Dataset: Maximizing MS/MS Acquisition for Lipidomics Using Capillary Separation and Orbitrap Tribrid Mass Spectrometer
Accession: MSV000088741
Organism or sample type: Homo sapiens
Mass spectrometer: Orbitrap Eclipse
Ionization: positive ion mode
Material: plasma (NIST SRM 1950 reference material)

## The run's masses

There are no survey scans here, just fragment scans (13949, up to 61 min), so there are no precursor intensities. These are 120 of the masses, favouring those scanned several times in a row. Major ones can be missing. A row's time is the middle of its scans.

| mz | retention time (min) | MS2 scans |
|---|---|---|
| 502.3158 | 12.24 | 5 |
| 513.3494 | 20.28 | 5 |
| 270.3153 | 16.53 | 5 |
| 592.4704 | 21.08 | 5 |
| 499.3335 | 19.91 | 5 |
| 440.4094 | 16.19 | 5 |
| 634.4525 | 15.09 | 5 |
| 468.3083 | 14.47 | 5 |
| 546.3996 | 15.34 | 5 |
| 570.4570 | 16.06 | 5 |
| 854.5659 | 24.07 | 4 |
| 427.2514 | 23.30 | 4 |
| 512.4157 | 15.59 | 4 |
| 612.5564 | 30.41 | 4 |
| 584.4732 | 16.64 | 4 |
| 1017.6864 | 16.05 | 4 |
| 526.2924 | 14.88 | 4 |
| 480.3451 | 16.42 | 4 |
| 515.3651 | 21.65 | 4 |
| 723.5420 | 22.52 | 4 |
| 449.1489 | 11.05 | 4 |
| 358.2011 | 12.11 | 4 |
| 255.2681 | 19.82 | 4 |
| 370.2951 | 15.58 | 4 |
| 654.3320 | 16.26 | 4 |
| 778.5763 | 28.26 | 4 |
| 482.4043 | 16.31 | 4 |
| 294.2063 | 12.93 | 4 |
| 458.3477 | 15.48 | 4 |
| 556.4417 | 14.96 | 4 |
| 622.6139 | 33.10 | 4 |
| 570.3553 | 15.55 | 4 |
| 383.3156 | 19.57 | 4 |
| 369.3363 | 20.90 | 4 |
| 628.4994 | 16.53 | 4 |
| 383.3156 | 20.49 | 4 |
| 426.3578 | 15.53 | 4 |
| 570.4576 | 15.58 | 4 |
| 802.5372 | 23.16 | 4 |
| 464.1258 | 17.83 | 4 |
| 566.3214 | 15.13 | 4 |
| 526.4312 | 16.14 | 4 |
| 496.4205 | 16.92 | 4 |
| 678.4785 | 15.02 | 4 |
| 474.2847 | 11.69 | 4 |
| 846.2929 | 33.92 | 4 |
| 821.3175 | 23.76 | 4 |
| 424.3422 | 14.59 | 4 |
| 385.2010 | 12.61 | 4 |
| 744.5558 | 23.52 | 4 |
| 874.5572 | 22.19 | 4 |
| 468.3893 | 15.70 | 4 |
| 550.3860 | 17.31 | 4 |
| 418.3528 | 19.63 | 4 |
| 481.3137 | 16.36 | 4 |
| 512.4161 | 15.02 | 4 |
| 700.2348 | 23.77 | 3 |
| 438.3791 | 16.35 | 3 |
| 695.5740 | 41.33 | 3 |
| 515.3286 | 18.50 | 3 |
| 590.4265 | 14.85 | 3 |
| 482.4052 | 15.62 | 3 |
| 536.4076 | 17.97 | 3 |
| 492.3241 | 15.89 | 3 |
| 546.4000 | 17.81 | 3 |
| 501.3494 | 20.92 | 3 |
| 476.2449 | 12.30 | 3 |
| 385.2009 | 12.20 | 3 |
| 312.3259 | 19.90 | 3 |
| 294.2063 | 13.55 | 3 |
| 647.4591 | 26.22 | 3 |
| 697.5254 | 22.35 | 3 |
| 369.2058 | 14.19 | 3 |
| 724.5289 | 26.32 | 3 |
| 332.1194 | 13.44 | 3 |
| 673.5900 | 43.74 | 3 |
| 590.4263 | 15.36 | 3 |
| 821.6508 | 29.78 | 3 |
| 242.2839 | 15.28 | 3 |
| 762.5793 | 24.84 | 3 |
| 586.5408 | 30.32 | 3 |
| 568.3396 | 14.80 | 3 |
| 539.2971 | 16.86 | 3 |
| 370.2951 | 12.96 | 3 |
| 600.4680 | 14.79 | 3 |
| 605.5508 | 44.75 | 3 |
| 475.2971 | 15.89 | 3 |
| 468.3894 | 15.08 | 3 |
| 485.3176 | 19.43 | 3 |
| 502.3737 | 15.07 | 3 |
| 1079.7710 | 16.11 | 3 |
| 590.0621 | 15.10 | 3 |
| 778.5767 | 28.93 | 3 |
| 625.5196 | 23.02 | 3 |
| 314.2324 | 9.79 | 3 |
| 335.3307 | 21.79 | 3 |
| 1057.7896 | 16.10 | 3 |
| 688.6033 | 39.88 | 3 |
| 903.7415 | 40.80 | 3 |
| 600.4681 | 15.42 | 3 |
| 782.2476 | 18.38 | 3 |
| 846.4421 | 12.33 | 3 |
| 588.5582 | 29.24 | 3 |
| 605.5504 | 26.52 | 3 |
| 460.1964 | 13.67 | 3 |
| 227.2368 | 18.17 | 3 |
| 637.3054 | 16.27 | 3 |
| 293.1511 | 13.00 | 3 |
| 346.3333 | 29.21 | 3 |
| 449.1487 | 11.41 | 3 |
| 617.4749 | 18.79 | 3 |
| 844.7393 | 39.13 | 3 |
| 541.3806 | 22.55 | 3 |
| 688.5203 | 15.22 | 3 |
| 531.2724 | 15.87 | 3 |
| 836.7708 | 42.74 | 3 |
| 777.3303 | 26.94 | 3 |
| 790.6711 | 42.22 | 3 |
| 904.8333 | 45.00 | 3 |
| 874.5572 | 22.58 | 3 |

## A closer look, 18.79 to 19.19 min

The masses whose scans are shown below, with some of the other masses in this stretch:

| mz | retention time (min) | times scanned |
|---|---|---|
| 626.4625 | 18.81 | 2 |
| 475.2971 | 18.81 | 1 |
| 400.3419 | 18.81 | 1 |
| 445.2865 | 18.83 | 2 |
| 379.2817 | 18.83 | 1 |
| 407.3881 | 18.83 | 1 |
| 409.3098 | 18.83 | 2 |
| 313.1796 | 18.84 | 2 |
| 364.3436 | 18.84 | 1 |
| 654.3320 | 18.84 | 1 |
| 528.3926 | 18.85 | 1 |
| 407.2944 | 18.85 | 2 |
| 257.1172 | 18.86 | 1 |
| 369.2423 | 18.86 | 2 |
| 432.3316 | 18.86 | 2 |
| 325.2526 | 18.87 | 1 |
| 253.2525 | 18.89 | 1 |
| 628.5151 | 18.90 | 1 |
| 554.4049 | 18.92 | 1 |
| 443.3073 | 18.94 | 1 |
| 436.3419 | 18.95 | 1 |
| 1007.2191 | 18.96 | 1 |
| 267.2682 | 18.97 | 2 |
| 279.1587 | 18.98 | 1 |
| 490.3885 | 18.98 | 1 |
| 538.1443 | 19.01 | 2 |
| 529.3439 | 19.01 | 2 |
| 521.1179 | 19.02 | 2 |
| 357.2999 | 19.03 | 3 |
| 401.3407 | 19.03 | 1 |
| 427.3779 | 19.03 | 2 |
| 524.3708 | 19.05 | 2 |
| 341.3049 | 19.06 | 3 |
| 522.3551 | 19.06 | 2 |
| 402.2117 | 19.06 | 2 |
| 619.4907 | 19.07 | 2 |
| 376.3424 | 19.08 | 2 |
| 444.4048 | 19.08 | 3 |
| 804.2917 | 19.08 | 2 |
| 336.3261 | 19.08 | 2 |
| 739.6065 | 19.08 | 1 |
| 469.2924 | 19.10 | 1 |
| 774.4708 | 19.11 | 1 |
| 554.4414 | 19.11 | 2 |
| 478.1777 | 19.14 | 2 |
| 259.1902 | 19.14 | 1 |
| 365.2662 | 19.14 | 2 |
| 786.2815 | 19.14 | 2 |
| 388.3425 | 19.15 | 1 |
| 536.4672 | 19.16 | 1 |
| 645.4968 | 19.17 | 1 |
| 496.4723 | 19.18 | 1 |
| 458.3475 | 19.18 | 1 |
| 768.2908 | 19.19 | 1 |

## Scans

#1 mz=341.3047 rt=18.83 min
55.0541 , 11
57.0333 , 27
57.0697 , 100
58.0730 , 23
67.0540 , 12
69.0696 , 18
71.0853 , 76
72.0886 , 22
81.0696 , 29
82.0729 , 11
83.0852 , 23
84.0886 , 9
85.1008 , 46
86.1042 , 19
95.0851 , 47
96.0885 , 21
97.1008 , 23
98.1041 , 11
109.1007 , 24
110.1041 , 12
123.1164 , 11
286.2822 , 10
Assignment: A weak lead: MG 18:0, C21H42O4, [M+H-H2O]+. Estimated probability 0.70.
Peaks:
55.0541 C4H7+
57.0333 C3H5O+
57.0697 C4H9+
67.0540 C5H7+
69.0696 C5H9+
71.0853 C5H11+
81.0696 C6H9+
83.0852 C6H11+
85.1008 C6H13+
95.0851 C7H11+
97.1008 C7H13+
109.1007 C8H13+
123.1164 C9H15+

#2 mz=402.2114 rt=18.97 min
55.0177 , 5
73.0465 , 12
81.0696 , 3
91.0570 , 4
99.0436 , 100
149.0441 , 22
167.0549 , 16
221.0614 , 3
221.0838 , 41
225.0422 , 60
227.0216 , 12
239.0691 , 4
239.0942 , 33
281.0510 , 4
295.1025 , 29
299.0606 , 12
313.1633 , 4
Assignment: Reads as siloxane background ion. Estimated probability 0.95.

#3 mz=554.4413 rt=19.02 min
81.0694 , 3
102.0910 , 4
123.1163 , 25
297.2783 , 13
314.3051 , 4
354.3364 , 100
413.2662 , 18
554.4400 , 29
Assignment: Tentative composition C32H60NO6+. Estimated probability 0.57.
Peaks:
123.1163 C9H15+
297.2783 C19H37O2+
354.3364 C22H44NO2+
554.4400 C32H60NO6+ precursor

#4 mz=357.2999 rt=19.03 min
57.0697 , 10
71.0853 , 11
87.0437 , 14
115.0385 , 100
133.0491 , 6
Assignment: Ion C21H41O4+, likely [M+H]+ of C21H40O4; structure open. Estimated probability 0.99.
Peaks:
57.0697 C4H9+
71.0853 C5H11+
87.0437 C4H7O2+
115.0385 C5H7O3+
133.0491 C5H9O4+
Chance of each structure for C21H40O4 [M+H]+:
bis(2-ethylhexyl) pentanedioate, CCCCC(CC)COC(=O)CCCC(=O)OCC(CC)CCCC 0.14
bis(2-ethylhexyl) 2-methylbutanedioate, CCCCC(CC)COC(=O)CC(C)C(=O)OCC(CC)CCCC 0.03
other 0.83

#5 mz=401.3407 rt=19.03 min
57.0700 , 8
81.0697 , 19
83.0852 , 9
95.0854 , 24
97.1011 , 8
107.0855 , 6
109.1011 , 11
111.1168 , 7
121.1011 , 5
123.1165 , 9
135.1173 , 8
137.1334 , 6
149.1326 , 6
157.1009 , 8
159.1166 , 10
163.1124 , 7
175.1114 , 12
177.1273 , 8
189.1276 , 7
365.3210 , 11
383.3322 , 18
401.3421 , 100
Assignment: [M+H]+ of C27H44O2; probably 7-Oxocholesterol, CC(C)CCCC(C)C1CCC2C3C(=O)C=C4CC(O)CCC4(C)C3CCC12C or a near isomer. Estimated probability 0.75.
Peaks:
57.0700 C4H9+
81.0697 C6H9+
83.0852 C6H11+
95.0854 C7H11+
97.1011 C7H13+
107.0855 C8H11+
109.1011 C8H13+
111.1168 C8H15+
121.1011 C9H13+
123.1165 C9H15+
135.1173 C10H15+
149.1326 C11H17+
157.1009 C12H13+
159.1166 C12H15+
175.1114 C12H15O+
177.1273 C12H17O+
189.1276 C13H17O+
401.3421 C27H45O2+ precursor
Chance of each structure for C27H44O2 [M+H]+:
7-Oxocholesterol, CC(C)CCCC(C)C1CCC2C3C(=O)C=C4CC(O)CCC4(C)C3CCC12C 0.45
CC(C)CCCC(C)C1CCC2C3C(=O)C4OC45CCCCC5(C)C3CCC12C 0.06
7-Dehydrocholesterol 5,6-oxide, CC(C)CCCC(C)C1CCC2C3=CC4OC45CC(O)CCC5(C)C3CCC21C 0.04
other 0.45

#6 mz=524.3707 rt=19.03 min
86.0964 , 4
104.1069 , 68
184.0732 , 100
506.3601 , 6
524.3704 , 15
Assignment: LPC 18:0, C26H54NO7P, [M+H]+; lysophosphatidylcholine by its class-specific fragments.
Peaks:
86.0964 C5H12N+
104.1069 C5H14NO+
184.0732 C5H15NO4P+
506.3601 C26H53NO6P+ (loss of H2O)
524.3704 C26H55NO7P+ precursor

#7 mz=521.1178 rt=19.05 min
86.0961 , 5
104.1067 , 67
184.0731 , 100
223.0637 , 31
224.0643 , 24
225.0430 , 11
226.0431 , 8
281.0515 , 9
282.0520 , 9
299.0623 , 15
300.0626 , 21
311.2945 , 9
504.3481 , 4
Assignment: Reads as siloxane background ion. A better scan would help confirm this. Estimated probability 0.93.

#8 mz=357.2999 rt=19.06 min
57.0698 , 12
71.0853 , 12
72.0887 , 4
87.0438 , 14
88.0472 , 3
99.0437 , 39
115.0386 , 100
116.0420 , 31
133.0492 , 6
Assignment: Ion C21H41O4+, likely [M+H]+ of C21H40O4; structure open. Estimated probability 0.93.
Peaks:
57.0698 C4H9+
71.0853 C5H11+
87.0438 C4H7O2+
99.0437 C5H7O2+
115.0386 C5H7O3+
133.0492 C5H9O4+
Chance of each structure for C21H40O4 [M+H]+:
bis(2-ethylhexyl) pentanedioate, CCCCC(CC)COC(=O)CCCC(=O)OCC(CC)CCCC 0.13
bis(2-ethylhexyl) 2-methylbutanedioate, CCCCC(CC)COC(=O)CC(C)C(=O)OCC(CC)CCCC 0.03
other 0.84

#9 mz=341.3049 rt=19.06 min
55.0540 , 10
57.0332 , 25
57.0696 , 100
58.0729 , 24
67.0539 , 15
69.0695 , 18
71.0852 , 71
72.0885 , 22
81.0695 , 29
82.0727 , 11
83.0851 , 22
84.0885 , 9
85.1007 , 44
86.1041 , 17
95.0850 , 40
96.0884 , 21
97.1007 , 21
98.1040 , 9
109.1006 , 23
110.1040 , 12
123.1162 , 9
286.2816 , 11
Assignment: A weak lead: MG 18:0, C21H42O4, [M+H-H2O]+. Estimated probability 0.70.
Peaks:
55.0540 C4H7+
57.0332 C3H5O+
57.0696 C4H9+
67.0539 C5H7+
69.0695 C5H9+
71.0852 C5H11+
81.0695 C6H9+
83.0851 C6H11+
85.1007 C6H13+
95.0850 C7H11+
97.1007 C7H13+
109.1006 C8H13+
123.1162 C9H15+

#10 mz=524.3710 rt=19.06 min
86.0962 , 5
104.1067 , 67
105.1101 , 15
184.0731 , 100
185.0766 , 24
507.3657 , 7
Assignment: Fragments are those of a lysophosphatidylcholine. Mass fits LPC 18:0, C26H54NO7P, as [M+H]+.
Peaks:
86.0962 C5H12N+
104.1067 C5H14NO+
184.0731 C5H15NO4P+

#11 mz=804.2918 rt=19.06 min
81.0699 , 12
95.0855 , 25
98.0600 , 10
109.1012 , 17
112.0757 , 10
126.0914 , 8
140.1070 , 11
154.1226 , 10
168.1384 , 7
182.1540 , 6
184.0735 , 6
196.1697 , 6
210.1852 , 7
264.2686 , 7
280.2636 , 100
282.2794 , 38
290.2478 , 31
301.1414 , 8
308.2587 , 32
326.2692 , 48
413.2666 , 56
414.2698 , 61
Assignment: Small ions: 168.1384 C10H18NO+, 154.1226 C9H16NO+, 140.1070 C8H14NO+, 126.0914 C7H12NO+, 112.0757 C6H10NO+, 109.1012 C8H13+, 98.0600 C5H8NO+, 95.0855 C7H11+, 81.0699 C6H9+. No confident formula. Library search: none.

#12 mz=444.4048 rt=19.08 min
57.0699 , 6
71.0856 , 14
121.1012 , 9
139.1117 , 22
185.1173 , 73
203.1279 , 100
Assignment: The ion is C26H54NO4+. Estimated probability 1.00. Likely class: Fatty Acyls.
Peaks:
57.0699 C4H9+
71.0856 C5H11+
121.1012 C9H13+
139.1117 C9H15O+
185.1173 C10H17O3+
203.1279 C10H19O4+

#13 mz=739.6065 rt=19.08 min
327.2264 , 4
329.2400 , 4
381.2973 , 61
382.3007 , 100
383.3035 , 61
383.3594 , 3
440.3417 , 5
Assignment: This mass peaks at the same time as that of scan 1, and the two masses fit one molecule, C21H42O4, as [M+H-H2O]+ there and [2M+Na]+ here. So this ion is probably C42H84NaO8+.

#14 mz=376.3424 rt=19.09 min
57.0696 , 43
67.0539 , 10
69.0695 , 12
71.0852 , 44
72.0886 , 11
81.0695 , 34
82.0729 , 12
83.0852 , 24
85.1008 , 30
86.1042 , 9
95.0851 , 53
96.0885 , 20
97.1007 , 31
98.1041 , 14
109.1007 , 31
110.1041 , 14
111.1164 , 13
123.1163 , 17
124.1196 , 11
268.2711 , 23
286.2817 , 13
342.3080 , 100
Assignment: This mass peaks at the same time as that of scan 1, and the two masses fit one molecule, C21H42O4, as [M+H-H2O]+ there and [M+NH4]+ here. So this ion is probably C21H46NO4+.
Peaks:
57.0696 C4H9+
67.0539 C5H7+
69.0695 C5H9+
71.0852 C5H11+
81.0695 C6H9+
83.0852 C6H11+
85.1008 C6H13+
95.0851 C7H11+
97.1007 C7H13+
109.1007 C8H13+
111.1164 C8H15+
123.1163 C9H15+

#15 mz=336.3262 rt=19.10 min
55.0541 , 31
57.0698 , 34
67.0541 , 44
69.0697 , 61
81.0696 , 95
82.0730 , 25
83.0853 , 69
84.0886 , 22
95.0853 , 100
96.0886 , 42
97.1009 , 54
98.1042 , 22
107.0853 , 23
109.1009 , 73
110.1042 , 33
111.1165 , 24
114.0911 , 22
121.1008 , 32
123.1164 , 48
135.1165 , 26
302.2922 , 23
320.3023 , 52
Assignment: The ion is C22H42NO+. Estimated probability 0.97.
Peaks:
55.0541 C4H7+
57.0698 C4H9+
67.0541 C5H7+
69.0697 C5H9+
81.0696 C6H9+
83.0853 C6H11+
95.0853 C7H11+
97.1009 C7H13+
107.0853 C8H11+
109.1009 C8H13+
111.1165 C8H15+
114.0911 C6H12NO+
121.1008 C9H13+
123.1164 C9H15+
135.1165 C10H15+

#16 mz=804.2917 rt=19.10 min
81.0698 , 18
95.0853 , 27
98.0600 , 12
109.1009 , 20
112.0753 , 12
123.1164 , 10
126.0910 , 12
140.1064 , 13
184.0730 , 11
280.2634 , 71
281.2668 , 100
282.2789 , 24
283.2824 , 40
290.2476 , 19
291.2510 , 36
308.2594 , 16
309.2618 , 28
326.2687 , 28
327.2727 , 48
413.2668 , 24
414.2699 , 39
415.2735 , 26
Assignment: Small ions: 140.1064 C8H14NO+, 126.0910 C7H12NO+, 123.1164 C9H15+, 112.0753 C6H10NO+, 109.1009 C8H13+, 98.0600 C5H8NO+, 95.0853 C7H11+, 81.0698 C6H9+. No confident formula. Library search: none.

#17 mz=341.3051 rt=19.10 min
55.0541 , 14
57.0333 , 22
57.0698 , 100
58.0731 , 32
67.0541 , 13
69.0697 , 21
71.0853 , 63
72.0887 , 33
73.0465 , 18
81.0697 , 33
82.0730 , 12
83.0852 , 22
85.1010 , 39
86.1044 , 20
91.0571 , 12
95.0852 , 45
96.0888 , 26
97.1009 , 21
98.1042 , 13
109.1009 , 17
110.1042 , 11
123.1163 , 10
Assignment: A weak lead: MG 18:0, C21H42O4, [M+H-H2O]+. Estimated probability 0.68.
Peaks:
55.0541 C4H7+
57.0333 C3H5O+
57.0698 C4H9+
67.0541 C5H7+
69.0697 C5H9+
71.0853 C5H11+
81.0697 C6H9+
83.0852 C6H11+
85.1010 C6H13+
95.0852 C7H11+
97.1009 C7H13+
109.1009 C8H13+
123.1163 C9H15+

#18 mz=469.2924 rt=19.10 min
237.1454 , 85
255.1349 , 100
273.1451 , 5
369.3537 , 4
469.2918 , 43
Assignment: Tentative formulas, best first: C27H42NaO5+ 0.12. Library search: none.

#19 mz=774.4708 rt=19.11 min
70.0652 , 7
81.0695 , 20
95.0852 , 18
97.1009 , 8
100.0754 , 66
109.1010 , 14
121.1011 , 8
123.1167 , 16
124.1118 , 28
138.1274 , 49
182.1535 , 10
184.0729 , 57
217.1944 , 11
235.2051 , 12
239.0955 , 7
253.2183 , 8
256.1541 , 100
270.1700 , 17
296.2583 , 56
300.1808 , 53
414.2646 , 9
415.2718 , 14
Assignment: Small ions: 138.1274 C9H16N+, 124.1118 C8H14N+, 123.1167 C9H15+, 121.1011 C9H13+, 109.1010 C8H13+, 100.0754 C5H10NO+, 97.1009 C7H13+, 95.0852 C7H11+, 81.0695 C6H9+, 70.0652 C4H8N+. No confident formula. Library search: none.

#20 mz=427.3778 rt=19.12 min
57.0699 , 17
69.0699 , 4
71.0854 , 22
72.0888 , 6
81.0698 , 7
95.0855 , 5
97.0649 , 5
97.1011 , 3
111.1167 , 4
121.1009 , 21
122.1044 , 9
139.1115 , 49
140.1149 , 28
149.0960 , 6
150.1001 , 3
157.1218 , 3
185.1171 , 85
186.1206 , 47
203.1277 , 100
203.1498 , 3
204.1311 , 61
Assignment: Ion C26H51O4+, likely [M+H]+ of C26H50O4; structure open. Estimated probability 0.99. Likely class: Fatty Acyls.
Peaks:
57.0699 C4H9+
69.0699 C5H9+
71.0854 C5H11+
81.0698 C6H9+
95.0855 C7H11+
97.0649 C6H9O+
111.1167 C8H15+
121.1009 C9H13+
139.1115 C9H15O+
149.0960 C10H13O+
185.1171 C10H17O3+
203.1277 C10H19O4+
Chance of each structure for C26H50O4 [M+H]+:
bis (2ethylhexyl) sebacate, CCCCC(CC)COC(=O)CCCCCCCCC(=O)OCC(CC)CCCC 0.10
Dioctyl sebacate, CCCCCCCCOC(=O)CCCCCCCCC(=O)OCCCCCCCC 0.10
bis(6-methylheptyl) decanedioate, CC(C)CCCCCOC(=O)CCCCCCCCC(=O)OCCCCCC(C)C 0.03
other 0.77

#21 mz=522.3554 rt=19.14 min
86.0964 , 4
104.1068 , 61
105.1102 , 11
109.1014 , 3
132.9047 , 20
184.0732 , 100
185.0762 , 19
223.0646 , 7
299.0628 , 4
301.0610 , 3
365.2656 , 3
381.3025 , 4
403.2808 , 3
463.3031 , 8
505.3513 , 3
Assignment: Level 3: LPC 18:1 | C26H52NO7P | [M+H]+.
Peaks:
104.1068 C5H14NO+
184.0732 C5H15NO4P+

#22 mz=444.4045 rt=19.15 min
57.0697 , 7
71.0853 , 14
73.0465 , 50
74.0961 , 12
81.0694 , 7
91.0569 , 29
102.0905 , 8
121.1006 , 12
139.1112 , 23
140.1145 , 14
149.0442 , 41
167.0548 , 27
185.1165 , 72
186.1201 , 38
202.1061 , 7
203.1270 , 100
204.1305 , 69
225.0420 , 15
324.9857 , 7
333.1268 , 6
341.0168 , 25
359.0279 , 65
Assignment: Ion C26H54NO4+, likely [M+NH4]+ of C26H50O4; structure open. Some main peaks are unassigned, so the spectrum may be mixed.

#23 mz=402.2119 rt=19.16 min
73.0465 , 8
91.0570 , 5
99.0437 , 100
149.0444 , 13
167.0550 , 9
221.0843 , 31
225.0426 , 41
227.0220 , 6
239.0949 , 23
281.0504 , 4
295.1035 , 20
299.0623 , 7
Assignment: Reads as siloxane background ion. Estimated probability 0.95.

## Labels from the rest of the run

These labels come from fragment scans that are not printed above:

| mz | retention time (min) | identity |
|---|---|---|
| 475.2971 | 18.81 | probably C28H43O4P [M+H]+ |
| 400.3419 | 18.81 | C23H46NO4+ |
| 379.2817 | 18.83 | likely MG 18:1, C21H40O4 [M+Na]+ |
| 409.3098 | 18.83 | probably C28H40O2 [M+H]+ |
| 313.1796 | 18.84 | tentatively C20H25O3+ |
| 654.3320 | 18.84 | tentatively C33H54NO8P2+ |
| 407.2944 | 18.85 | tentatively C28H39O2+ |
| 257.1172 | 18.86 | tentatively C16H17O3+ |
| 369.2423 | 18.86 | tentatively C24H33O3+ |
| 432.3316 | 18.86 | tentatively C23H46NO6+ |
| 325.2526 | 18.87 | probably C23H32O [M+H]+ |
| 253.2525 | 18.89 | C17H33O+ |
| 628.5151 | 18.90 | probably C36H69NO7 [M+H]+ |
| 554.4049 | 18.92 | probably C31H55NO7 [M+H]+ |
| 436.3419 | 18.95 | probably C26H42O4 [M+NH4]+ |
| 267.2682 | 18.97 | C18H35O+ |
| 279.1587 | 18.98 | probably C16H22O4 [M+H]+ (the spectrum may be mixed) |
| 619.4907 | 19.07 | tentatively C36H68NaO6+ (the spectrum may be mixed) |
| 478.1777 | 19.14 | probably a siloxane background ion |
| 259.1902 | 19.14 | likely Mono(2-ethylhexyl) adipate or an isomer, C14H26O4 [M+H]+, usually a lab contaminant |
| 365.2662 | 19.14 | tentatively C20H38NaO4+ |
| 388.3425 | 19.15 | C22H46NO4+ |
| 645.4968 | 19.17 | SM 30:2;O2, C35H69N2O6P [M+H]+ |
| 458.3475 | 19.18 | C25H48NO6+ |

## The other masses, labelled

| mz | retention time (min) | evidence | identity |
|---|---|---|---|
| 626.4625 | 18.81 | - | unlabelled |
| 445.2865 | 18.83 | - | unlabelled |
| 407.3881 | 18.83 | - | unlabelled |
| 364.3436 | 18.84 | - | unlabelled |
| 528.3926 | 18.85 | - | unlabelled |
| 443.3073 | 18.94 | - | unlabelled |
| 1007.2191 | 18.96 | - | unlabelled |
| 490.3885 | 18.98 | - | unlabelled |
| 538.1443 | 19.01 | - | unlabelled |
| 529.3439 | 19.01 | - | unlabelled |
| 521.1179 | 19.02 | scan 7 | probably a siloxane background ion |
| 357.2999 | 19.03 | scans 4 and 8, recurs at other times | probably C21H40O4 [M+H]+ (perhaps background, or a peak's tail) |
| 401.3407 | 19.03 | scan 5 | likely 7-Oxocholesterol or an isomer, C27H44O2 [M+H]+ |
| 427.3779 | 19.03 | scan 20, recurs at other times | probably C26H50O4 [M+H]+ (perhaps background, or a peak's tail) |
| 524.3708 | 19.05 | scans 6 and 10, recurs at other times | LPC 18:0, C26H54NO7P [M+H]+ (perhaps background, or a peak's tail) |
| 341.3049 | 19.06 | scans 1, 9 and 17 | tentatively MG 18:0, C21H42O4 [M+H-H2O]+ |
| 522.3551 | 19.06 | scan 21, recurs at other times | LPC 18:1, C26H52NO7P [M+H]+ (perhaps background, or a peak's tail) |
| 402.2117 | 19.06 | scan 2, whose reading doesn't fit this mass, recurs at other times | unlabelled (perhaps background, or a peak's tail) |
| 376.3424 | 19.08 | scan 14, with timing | probably [M+NH4]+ of the molecule that gives 341.3049 (tentatively MG 18:0) |
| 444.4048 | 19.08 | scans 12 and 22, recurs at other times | probably C26H50O4 [M+NH4]+ (the spectrum may be mixed) (perhaps background, or a peak's tail) |
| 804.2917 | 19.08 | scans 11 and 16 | unlabelled |
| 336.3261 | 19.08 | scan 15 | C22H42NO+ |
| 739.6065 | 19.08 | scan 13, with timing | probably [2M+Na]+ of the molecule that gives 341.3049 (tentatively MG 18:0) |
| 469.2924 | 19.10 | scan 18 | unlabelled |
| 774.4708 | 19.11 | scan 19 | unlabelled |
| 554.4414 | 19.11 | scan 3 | tentatively C32H60NO6+ |
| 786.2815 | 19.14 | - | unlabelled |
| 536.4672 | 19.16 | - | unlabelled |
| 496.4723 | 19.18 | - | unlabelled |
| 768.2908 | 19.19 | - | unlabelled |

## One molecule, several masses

- At 19.06 min, 3 masses probably come from one molecule, tentatively MG 18:0 (C21H42O4): 341.3049 [M+H-H2O]+, 376.3424 [M+NH4]+ and 739.6065 [2M+Na]+.